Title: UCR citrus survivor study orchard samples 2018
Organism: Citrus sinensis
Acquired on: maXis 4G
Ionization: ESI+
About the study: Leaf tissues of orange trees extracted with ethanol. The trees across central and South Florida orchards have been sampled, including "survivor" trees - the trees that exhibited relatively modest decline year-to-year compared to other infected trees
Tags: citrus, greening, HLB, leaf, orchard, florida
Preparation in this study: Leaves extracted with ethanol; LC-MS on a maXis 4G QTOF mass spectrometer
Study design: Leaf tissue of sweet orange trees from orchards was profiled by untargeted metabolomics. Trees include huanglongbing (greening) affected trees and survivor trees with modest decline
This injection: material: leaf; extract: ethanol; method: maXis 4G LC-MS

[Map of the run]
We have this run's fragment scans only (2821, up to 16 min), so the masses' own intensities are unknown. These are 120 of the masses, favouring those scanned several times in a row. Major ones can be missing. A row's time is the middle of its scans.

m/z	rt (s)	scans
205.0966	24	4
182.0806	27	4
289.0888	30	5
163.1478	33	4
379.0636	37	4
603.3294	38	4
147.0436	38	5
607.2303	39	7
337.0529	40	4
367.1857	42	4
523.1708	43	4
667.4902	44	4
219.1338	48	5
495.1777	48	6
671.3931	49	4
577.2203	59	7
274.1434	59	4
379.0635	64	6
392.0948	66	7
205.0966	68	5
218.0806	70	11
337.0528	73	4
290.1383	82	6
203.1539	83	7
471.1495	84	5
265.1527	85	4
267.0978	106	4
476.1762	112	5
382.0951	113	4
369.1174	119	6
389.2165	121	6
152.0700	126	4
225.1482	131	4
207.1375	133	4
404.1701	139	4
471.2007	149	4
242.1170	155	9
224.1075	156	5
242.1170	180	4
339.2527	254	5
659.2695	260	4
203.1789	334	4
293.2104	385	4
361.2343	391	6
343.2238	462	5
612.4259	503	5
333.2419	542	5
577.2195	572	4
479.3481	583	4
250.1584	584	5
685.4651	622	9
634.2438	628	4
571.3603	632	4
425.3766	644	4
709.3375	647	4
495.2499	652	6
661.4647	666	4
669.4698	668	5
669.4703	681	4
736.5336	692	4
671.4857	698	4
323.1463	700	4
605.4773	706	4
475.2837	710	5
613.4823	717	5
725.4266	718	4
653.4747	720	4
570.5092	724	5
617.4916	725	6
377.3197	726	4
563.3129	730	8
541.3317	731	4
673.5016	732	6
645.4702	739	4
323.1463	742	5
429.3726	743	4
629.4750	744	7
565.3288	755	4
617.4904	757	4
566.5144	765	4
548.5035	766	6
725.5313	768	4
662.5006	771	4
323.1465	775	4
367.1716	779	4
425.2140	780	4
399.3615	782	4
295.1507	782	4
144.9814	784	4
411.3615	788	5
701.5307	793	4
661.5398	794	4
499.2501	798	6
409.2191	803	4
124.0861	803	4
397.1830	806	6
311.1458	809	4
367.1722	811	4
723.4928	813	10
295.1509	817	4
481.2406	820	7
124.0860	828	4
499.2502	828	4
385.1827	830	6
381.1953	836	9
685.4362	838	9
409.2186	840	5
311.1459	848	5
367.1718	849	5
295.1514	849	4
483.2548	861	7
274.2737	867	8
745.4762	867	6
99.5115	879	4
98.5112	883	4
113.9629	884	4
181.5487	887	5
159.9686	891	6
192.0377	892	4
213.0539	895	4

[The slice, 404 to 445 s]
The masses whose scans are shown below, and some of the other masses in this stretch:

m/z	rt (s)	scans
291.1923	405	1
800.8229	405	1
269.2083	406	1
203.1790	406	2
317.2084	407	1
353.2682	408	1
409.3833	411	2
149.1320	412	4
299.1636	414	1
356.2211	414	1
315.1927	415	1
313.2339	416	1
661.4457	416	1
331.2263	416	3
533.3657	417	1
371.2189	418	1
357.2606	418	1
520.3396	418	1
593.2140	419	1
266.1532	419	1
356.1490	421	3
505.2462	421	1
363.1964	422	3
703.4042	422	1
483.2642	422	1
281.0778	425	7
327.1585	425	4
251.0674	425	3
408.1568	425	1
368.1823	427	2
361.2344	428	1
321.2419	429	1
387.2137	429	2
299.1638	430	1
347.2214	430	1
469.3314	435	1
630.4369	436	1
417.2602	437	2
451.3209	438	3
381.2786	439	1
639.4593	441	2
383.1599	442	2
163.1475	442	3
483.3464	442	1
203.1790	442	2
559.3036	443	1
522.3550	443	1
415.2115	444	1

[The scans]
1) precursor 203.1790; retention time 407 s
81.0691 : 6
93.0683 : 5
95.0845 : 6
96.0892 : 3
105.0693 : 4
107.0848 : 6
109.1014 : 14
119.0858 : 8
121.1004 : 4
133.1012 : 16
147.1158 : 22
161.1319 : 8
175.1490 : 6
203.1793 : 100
Ion formula C15H23+; adduct and structure open. Confidence 1.00.
Peak formulas, by exact mass: 81.0691 C6H9+ | 95.0845 C7H11+ | 105.0693 C8H9+ (C7H14 lost) | 107.0848 C8H11+ (C7H12 lost) | 109.1014 C8H13+ (C7H10 lost) | 119.0858 C9H11+ (C6H12 lost) | 121.1004 C9H13+ (C6H10 lost) | 133.1012 C10H13+ (C5H10 lost) | 147.1158 C11H15+ (C4H8 lost) | 161.1319 C12H17+ (C3H6 lost) | 203.1793 precursor

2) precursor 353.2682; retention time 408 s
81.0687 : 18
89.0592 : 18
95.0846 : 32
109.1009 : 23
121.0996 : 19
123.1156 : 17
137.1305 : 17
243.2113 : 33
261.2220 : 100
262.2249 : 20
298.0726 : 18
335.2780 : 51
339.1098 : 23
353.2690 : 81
Ion formula C21H37O4+; adduct and structure open. A better scan would help confirm this.

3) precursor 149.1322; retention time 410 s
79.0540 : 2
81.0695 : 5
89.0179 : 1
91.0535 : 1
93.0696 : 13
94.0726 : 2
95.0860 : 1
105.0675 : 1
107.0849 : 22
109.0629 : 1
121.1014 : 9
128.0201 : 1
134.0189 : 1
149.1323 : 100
Ion formula C11H17+; adduct and structure open. A better scan would help confirm this. Confidence 0.98.
Peak formulas, by exact mass: 79.0540 C6H7+ (C5H10 lost) | 81.0695 C6H9+ (C5H8 lost) | 91.0535 C7H7+ (C4H10 lost) | 93.0696 C7H9+ (C4H8 lost) | 95.0860 C7H11+ (C4H6 lost) | 107.0849 C8H11+ (C3H6 lost) | 121.1014 C9H13+ (C2H4 lost) | 149.1323 precursor

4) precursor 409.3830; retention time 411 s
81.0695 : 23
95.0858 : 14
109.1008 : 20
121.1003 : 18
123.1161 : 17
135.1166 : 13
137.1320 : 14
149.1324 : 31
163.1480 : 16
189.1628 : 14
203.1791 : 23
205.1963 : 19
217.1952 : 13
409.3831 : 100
Ion formula C30H49+; adduct and structure open. Confidence 1.00.
Peak formulas, by exact mass: 81.0695 C6H9+ | 95.0858 C7H11+ | 109.1008 C8H13+ | 121.1003 C9H13+ | 123.1161 C9H15+ | 135.1166 C10H15+ | 137.1320 C10H17+ | 149.1324 C11H17+ | 163.1480 C12H19+ | 189.1628 C14H21+ | 203.1791 C15H23+ | 409.3831 precursor

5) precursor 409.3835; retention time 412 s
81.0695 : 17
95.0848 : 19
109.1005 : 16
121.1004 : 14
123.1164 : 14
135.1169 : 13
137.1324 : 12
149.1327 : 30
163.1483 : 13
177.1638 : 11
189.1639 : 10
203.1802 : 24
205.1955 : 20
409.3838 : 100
The ion at 205.1955 would be the monomer if this is a proton-bound dimer. By mass alone: 137.1324 C10H17+, 135.1169 C10H15+, 123.1164 C9H15+, 121.1004 C9H13+, 109.1005 C8H13+, 95.0848 C7H11+, 81.0695 C6H9+.

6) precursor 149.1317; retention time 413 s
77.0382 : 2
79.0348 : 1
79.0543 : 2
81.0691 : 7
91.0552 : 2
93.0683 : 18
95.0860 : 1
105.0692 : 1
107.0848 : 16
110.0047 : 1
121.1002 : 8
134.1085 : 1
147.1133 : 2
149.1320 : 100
Ion formula C11H17+; adduct and structure open. A better scan would help confirm this. Confidence 0.98.
Peak formulas, by exact mass: 77.0382 C6H5+ (C5H12 lost) | 79.0543 C6H7+ (C5H10 lost) | 81.0691 C6H9+ (C5H8 lost) | 95.0860 C7H11+ (C4H6 lost) | 105.0692 C8H9+ (C3H8 lost) | 107.0848 C8H11+ (C3H6 lost) | 121.1002 C9H13+ (C2H4 lost) | 149.1320 precursor

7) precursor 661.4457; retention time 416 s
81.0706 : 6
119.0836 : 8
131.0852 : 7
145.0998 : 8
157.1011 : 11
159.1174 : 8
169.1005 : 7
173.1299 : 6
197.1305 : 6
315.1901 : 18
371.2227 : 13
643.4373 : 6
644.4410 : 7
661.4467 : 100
Tentative composition C42H61O6+.

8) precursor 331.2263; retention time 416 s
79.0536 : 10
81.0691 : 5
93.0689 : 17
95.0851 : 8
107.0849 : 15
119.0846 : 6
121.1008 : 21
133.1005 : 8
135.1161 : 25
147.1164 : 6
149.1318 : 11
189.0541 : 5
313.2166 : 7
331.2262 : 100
Ion formula C21H31O3+; adduct and structure open. Confidence 1.00.
Peak formulas, by exact mass: 79.0536 C6H7+ | 81.0691 C6H9+ | 93.0689 C7H9+ | 95.0851 C7H11+ | 107.0849 C8H11+ | 119.0846 C9H11+ | 121.1008 C9H13+ | 133.1005 C10H13+ | 135.1161 C10H15+ | 147.1164 C11H15+ | 149.1318 C11H17+ | 189.0541 C11H9O3+ | 331.2262 precursor

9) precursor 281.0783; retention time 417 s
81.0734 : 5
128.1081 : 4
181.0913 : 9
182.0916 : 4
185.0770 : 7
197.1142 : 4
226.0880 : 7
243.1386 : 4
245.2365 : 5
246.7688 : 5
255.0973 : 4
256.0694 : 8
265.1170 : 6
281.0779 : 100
Tentative composition C15H14NaO4+. A better scan would help confirm this.

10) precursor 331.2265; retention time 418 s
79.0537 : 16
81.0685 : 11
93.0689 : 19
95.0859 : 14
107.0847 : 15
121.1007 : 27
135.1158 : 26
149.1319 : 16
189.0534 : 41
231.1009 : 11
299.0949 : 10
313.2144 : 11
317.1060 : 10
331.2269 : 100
Ion formula C21H31O3+; adduct and structure open. Confidence 1.00.
Peak formulas, by exact mass: 79.0537 C6H7+ | 93.0689 C7H9+ | 95.0859 C7H11+ | 107.0847 C8H11+ | 121.1007 C9H13+ | 135.1158 C10H15+ | 149.1319 C11H17+ | 189.0534 C11H9O3+ | 231.1009 C14H15O3+ | 313.2144 C21H29O2+ (H2O lost) | 331.2269 precursor

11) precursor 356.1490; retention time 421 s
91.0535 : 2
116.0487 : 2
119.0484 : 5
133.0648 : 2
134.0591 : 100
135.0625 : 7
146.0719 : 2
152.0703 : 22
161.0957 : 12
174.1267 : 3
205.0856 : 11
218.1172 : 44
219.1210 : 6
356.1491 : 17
C20H22NO5+; most likely C20H21NO5 as [M+H]+. No structure assigned. Confidence 0.93.
Peak formulas, by exact mass: 119.0484 C8H7O+ | 134.0591 C8H8NO+ | 152.0703 C8H10NO2+ | 161.0957 C11H13O+ | 205.0856 C12H13O3+ | 218.1172 C13H16NO2+ | 356.1491 precursor

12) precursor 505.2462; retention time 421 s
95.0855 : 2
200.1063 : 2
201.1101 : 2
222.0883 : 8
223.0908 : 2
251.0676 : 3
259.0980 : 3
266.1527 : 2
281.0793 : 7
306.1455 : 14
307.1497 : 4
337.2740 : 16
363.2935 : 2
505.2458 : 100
Ranked ion formulas (unconfirmed): C25H37N4O5S+ 0.09. By mass alone: 95.0855 C7H11+.

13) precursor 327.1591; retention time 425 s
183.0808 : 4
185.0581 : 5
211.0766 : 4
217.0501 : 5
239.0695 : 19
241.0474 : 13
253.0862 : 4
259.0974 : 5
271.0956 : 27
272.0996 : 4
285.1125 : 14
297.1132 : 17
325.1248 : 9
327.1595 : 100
Ion formula C20H23O4+; adduct and structure open. A better scan would help confirm this.

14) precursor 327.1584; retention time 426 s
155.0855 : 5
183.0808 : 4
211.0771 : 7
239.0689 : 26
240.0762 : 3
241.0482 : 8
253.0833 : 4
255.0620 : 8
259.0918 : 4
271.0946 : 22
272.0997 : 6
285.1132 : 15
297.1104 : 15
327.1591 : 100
C20H23O4+; most likely C20H22O4 as [M+H]+. No structure assigned. Confidence 0.97.
Candidates for C20H22O4 [M+H]+, with the chance of each: 29% Dentatin, C=CC(C)(C)c1c2c(c(OC)c3ccc(=O)oc13)C=CC(C)(C)O2 | 17% C=CC(C)(C)c1c(OC)c2c(c3ccc(=O)oc13)OC(C)(C)C=C2 | 54% other
Peak formulas, by exact mass: 155.0855 C12H11+ | 239.0689 C15H11O3+ (C5H12O lost) | 240.0762 C15H12O3+• | 241.0482 C14H9O4+ (C6H14 lost) | 271.0946 C16H15O4+ (C4H8 lost) | 297.1104 C18H17O4+ (C2H6 lost) | 327.1591 precursor

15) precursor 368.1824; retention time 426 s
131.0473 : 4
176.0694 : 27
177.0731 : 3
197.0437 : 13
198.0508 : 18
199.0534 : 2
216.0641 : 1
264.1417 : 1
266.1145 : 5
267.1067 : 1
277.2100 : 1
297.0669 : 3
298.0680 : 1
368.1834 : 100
C20H27NNaO4+; most likely C20H27NO4 as [M+Na]+. No structure assigned. Confidence 0.76.
Peak formulas, by exact mass: 176.0694 C10H10NO2+ | 197.0437 C10H8NNaO2+• | 198.0508 C10H9NNaO2+ | 266.1145 C15H17NNaO2+ | 368.1834 precursor

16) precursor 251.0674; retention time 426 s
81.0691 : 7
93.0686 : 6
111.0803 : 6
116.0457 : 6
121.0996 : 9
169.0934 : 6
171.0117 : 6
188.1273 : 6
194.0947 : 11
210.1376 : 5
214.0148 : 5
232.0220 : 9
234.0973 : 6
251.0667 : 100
By mass alone: 111.0803 C7H11O+, 81.0691 C6H9+.

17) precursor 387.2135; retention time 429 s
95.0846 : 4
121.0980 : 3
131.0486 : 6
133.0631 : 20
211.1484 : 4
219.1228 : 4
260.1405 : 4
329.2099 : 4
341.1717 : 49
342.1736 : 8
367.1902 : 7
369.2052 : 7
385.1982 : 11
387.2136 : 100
Tentative composition C21H32NaO5+. Confidence 0.66.
Peak formulas, by exact mass: 95.0846 C7H11+ | 131.0486 C9H7O+ | 329.2099 C21H29O3+ | 341.1717 C19H26NaO4+ (C2H6O lost) | 387.2136 precursor

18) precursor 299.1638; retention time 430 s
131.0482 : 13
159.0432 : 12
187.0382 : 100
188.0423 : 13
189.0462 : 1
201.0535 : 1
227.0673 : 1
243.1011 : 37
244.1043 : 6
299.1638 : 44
Ion formula C19H23O3+; adduct and structure open. Confidence 1.00.
Peak formulas, by exact mass: 131.0482 C9H7O+ | 159.0432 C10H7O2+ | 187.0382 C11H7O3+ | 243.1011 C15H15O3+ (C4H8 lost) | 299.1638 precursor

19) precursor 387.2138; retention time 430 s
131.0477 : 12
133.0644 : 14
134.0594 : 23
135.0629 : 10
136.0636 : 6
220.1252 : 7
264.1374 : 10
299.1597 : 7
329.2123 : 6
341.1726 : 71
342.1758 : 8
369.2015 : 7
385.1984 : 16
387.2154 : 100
Losses from the precursor: H2O to 369.2015, C2H6O to 341.1726.

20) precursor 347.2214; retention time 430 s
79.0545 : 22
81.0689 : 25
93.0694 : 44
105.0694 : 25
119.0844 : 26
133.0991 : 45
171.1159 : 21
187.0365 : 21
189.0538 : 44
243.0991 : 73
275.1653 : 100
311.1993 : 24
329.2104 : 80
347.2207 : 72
Ion formula C21H31O4+; adduct and structure open. Confidence 0.99.
Candidates, with the chance of each: 26% Tetrahydrocortisone, CC12CCC(O)CC1CCC1C2C(=O)CC2(C)C1CCC2(O)C(=O)CO as [M+H-H2O]+ | 6% 17alpha-hydroxy-5alpha-pregnan-3,11,20-trione, CC(=O)C1(O)CCC2C3CCC4CC(=O)CCC4(C)C3C(=O)CC21C as [M+H]+ | 5% Corticosterone, CC12CCC(=O)C=C1CCC1C2C(O)CC2(C)C(C(=O)CO)CCC12 as [M+H]+ | 63% other
Peak formulas, by exact mass: 79.0545 C6H7+ | 81.0689 C6H9+ | 93.0694 C7H9+ | 105.0694 C8H9+ | 119.0844 C9H11+ | 171.1159 C13H15+ | 189.0538 C11H9O3+ | 311.1993 C21H27O2+ (2 H2O lost) | 329.2104 C21H29O3+ (H2O lost) | 347.2207 precursor

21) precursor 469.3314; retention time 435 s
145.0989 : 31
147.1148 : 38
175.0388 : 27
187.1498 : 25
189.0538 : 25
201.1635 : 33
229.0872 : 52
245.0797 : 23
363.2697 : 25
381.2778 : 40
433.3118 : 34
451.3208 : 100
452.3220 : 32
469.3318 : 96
Ion formula C30H45O4+; adduct and structure open. A better scan would help confirm this. Confidence 0.91.
Candidates for C30H44O4 [M+H]+, with the chance of each: 12% ganoderic acid TR 1, CC(=CCCC(C)C1CC(O)C2(C)C3=CCC4C(C)(C)C(=O)CCC4(C)C3=CCC12C)C(=O)O | 88% other
Peak formulas, by exact mass: 175.0388 C10H7O3+ | 189.0538 C11H9O3+ | 201.1635 C15H21+ | 245.0797 C14H13O4+ | 381.2778 C26H37O2+ (C4H8O2 lost) | 451.3208 C30H43O3+ (H2O lost) | 469.3318 precursor

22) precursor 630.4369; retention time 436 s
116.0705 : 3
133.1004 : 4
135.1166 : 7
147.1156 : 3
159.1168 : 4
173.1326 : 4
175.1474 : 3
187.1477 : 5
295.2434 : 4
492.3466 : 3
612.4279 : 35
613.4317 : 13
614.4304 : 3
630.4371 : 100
Tentative composition C37H60NO7+. This ion alone may not settle the call.

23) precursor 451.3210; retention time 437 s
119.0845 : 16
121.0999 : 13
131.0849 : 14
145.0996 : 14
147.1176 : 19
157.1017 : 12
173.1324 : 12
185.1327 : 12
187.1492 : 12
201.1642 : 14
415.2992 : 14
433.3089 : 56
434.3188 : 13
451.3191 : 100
Ion formula C30H43O3+; adduct and structure open. A better scan would help confirm this. Confidence 0.96.
Peak formulas, by exact mass: 119.0845 C9H11+ | 121.0999 C9H13+ | 131.0849 C10H11+ | 145.0996 C11H13+ | 173.1324 C13H17+ | 415.2992 C30H39O+ (2 H2O lost) | 433.3089 C30H41O2+ (H2O lost) | 451.3191 precursor

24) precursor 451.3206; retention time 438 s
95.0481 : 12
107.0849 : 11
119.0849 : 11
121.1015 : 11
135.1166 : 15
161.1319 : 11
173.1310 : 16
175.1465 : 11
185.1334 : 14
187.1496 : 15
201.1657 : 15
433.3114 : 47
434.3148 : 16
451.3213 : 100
By mass alone: 173.1310 C13H17+, 161.1319 C12H17+, 135.1166 C10H15+, 119.0849 C9H11+, 107.0849 C8H11+.

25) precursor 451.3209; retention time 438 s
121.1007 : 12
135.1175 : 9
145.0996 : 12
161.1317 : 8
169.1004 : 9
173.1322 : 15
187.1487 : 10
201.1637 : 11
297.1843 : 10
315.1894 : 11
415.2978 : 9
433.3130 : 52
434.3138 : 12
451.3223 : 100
Losses from the precursor: 2 H2O to 415.2978. By mass alone: 173.1322 C13H17+, 169.1004 C13H13+, 161.1317 C12H17+, 121.1007 C9H13+.

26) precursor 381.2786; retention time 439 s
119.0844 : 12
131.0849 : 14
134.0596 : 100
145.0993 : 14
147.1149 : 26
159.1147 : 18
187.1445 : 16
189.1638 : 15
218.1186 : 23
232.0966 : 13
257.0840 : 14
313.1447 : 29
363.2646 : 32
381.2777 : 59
Tentative composition C26H37O2+. Possibly formed in the source. Much of the strong signal is not assigned to this ion.

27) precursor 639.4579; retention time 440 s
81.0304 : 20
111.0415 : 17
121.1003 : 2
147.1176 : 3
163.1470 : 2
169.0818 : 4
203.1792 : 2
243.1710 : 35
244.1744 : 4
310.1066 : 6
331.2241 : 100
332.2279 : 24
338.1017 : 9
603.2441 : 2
Tentative composition C38H64NaO6+. Confidence 0.51.
Peak formulas, by exact mass: 81.0304 C3H6NaO+ | 111.0415 C4H8NaO2+ | 243.1710 C15H24NaO+

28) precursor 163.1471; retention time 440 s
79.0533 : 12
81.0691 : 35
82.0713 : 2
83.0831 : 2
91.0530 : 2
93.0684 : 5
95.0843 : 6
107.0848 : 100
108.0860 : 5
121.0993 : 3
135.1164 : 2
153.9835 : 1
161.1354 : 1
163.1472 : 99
Ion formula C12H19+; adduct and structure open. Confidence 1.00.
Peak formulas, by exact mass: 79.0533 C6H7+ (C6H12 lost) | 81.0691 C6H9+ (C6H10 lost) | 95.0843 C7H11+ (C5H8 lost) | 107.0848 C8H11+ (C4H8 lost) | 163.1472 precursor

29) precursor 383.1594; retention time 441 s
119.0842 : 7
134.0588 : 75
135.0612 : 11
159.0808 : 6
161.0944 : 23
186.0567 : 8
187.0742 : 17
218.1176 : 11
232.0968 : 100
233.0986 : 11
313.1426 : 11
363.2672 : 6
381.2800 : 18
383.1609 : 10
C21H23N2O5+; most likely C21H22N2O5 as [M+H]+. No structure assigned. A better scan would help confirm this. Confidence 0.85.
Peak formulas, by exact mass: 119.0842 C9H11+ | 134.0588 C8H8NO+ | 161.0944 C11H13O+ | 187.0742 C12H11O2+ | 232.0968 C13H14NO3+ | 313.1426 C19H21O4+ (C2H2N2O lost) | 383.1609 precursor

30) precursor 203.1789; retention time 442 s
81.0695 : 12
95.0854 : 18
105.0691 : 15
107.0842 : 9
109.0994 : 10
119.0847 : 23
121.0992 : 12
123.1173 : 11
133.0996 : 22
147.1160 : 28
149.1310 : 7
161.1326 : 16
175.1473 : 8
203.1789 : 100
Ion formula C15H23+; adduct and structure open. A better scan would help confirm this. Confidence 0.98.
Peak formulas, by exact mass: 81.0695 C6H9+ | 95.0854 C7H11+ | 105.0691 C8H9+ (C7H14 lost) | 107.0842 C8H11+ (C7H12 lost) | 119.0847 C9H11+ (C6H12 lost) | 133.0996 C10H13+ (C5H10 lost) | 147.1160 C11H15+ (C4H8 lost) | 149.1310 C11H17+ (C4H6 lost) | 161.1326 C12H17+ (C3H6 lost) | 175.1473 C13H19+ (C2H4 lost) | 203.1789 precursor

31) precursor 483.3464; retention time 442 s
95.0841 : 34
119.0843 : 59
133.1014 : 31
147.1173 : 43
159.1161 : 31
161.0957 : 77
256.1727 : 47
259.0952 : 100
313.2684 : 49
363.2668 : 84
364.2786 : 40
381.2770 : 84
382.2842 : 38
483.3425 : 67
Tentative composition C31H47O4+. Confidence 0.87.
Peak formulas, by exact mass: 95.0841 C7H11+ | 119.0843 C9H11+ | 133.1014 C10H13+ | 159.1161 C12H15+ | 161.0957 C11H13O+ | 259.0952 C15H15O4+ | 363.2668 C26H35O+ | 381.2770 C26H37O2+ | 382.2842 C26H38O2+• | 483.3425 precursor

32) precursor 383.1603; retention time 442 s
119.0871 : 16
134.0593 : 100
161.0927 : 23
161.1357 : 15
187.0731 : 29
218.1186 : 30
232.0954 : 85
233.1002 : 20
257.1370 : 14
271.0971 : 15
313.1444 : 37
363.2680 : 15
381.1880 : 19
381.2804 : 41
Unknown.

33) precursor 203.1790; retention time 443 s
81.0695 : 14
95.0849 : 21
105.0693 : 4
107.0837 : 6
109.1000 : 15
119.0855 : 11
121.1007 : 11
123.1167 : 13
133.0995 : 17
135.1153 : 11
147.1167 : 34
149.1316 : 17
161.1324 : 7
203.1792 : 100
Ion formula C15H23+; adduct and structure open. Confidence 1.00.
Peak formulas, by exact mass: 81.0695 C6H9+ | 95.0849 C7H11+ | 105.0693 C8H9+ (C7H14 lost) | 109.1000 C8H13+ (C7H10 lost) | 119.0855 C9H11+ (C6H12 lost) | 121.1007 C9H13+ (C6H10 lost) | 123.1167 C9H15+ (C6H8 lost) | 135.1153 C10H15+ (C5H8 lost) | 147.1167 C11H15+ (C4H8 lost) | 149.1316 C11H17+ (C4H6 lost) | 161.1324 C12H17+ (C3H6 lost) | 203.1792 precursor

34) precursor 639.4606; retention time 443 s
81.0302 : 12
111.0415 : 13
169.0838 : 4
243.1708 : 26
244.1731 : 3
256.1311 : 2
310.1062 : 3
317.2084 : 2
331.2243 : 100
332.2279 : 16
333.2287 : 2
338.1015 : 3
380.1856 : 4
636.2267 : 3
Tentative composition C38H64NaO6+. Confidence 0.51.
Peak formulas, by exact mass: 81.0302 C3H6NaO+ | 111.0415 C4H8NaO2+ | 243.1708 C15H24NaO+

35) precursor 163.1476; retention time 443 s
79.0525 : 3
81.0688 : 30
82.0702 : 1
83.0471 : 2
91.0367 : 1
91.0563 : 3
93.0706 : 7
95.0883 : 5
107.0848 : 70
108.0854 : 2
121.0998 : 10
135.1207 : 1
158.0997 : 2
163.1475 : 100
Ion formula C12H19+; adduct and structure open. A better scan would help confirm this. Confidence 0.98.
Peak formulas, by exact mass: 81.0688 C6H9+ (C6H10 lost) | 107.0848 C8H11+ (C4H8 lost) | 121.0998 C9H13+ (C3H6 lost) | 163.1475 precursor

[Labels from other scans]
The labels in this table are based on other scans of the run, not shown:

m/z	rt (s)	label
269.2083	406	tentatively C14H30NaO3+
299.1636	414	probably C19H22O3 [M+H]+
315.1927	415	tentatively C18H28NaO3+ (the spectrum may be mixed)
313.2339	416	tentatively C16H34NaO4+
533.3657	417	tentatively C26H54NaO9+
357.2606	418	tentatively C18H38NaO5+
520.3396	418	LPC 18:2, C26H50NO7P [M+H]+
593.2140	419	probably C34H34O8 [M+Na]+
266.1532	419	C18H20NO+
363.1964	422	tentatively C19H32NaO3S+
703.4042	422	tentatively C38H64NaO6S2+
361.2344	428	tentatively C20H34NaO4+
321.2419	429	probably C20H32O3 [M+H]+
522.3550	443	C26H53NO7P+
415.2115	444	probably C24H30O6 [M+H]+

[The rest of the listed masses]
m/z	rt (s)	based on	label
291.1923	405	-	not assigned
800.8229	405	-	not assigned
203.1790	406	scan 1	C15H23+
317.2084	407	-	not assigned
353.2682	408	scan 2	probably C21H37O4+
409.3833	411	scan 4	C30H49+
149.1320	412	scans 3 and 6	probably C11H17+
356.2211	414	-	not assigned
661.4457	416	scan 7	tentatively C42H61O6+
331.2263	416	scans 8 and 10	C21H31O3+
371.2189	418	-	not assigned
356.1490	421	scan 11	probably C20H21NO5 [M+H]+
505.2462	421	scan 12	not assigned
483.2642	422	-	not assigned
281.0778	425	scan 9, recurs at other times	tentatively C15H14NaO4+ (perhaps background, or a peak's tail)
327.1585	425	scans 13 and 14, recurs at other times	probably C20H22O4 [M+H]+ (perhaps background, or a peak's tail)
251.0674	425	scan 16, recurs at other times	not assigned (perhaps background, or a peak's tail)
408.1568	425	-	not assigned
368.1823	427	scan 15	probably C20H27NO4 [M+Na]+
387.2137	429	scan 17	tentatively C21H32NaO5+
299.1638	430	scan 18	C19H23O3+
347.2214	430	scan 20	C21H31O4+
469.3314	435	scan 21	probably C30H45O4+
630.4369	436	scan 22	tentatively C37H60NO7+
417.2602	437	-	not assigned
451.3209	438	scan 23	probably C30H43O3+
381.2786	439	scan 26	tentatively C26H37O2+ (the spectrum may be mixed)
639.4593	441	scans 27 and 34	tentatively C38H64NaO6+
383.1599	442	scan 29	probably C21H22N2O5 [M+H]+
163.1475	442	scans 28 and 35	C12H19+
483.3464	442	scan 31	tentatively C31H47O4+
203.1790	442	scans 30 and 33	probably C15H23+
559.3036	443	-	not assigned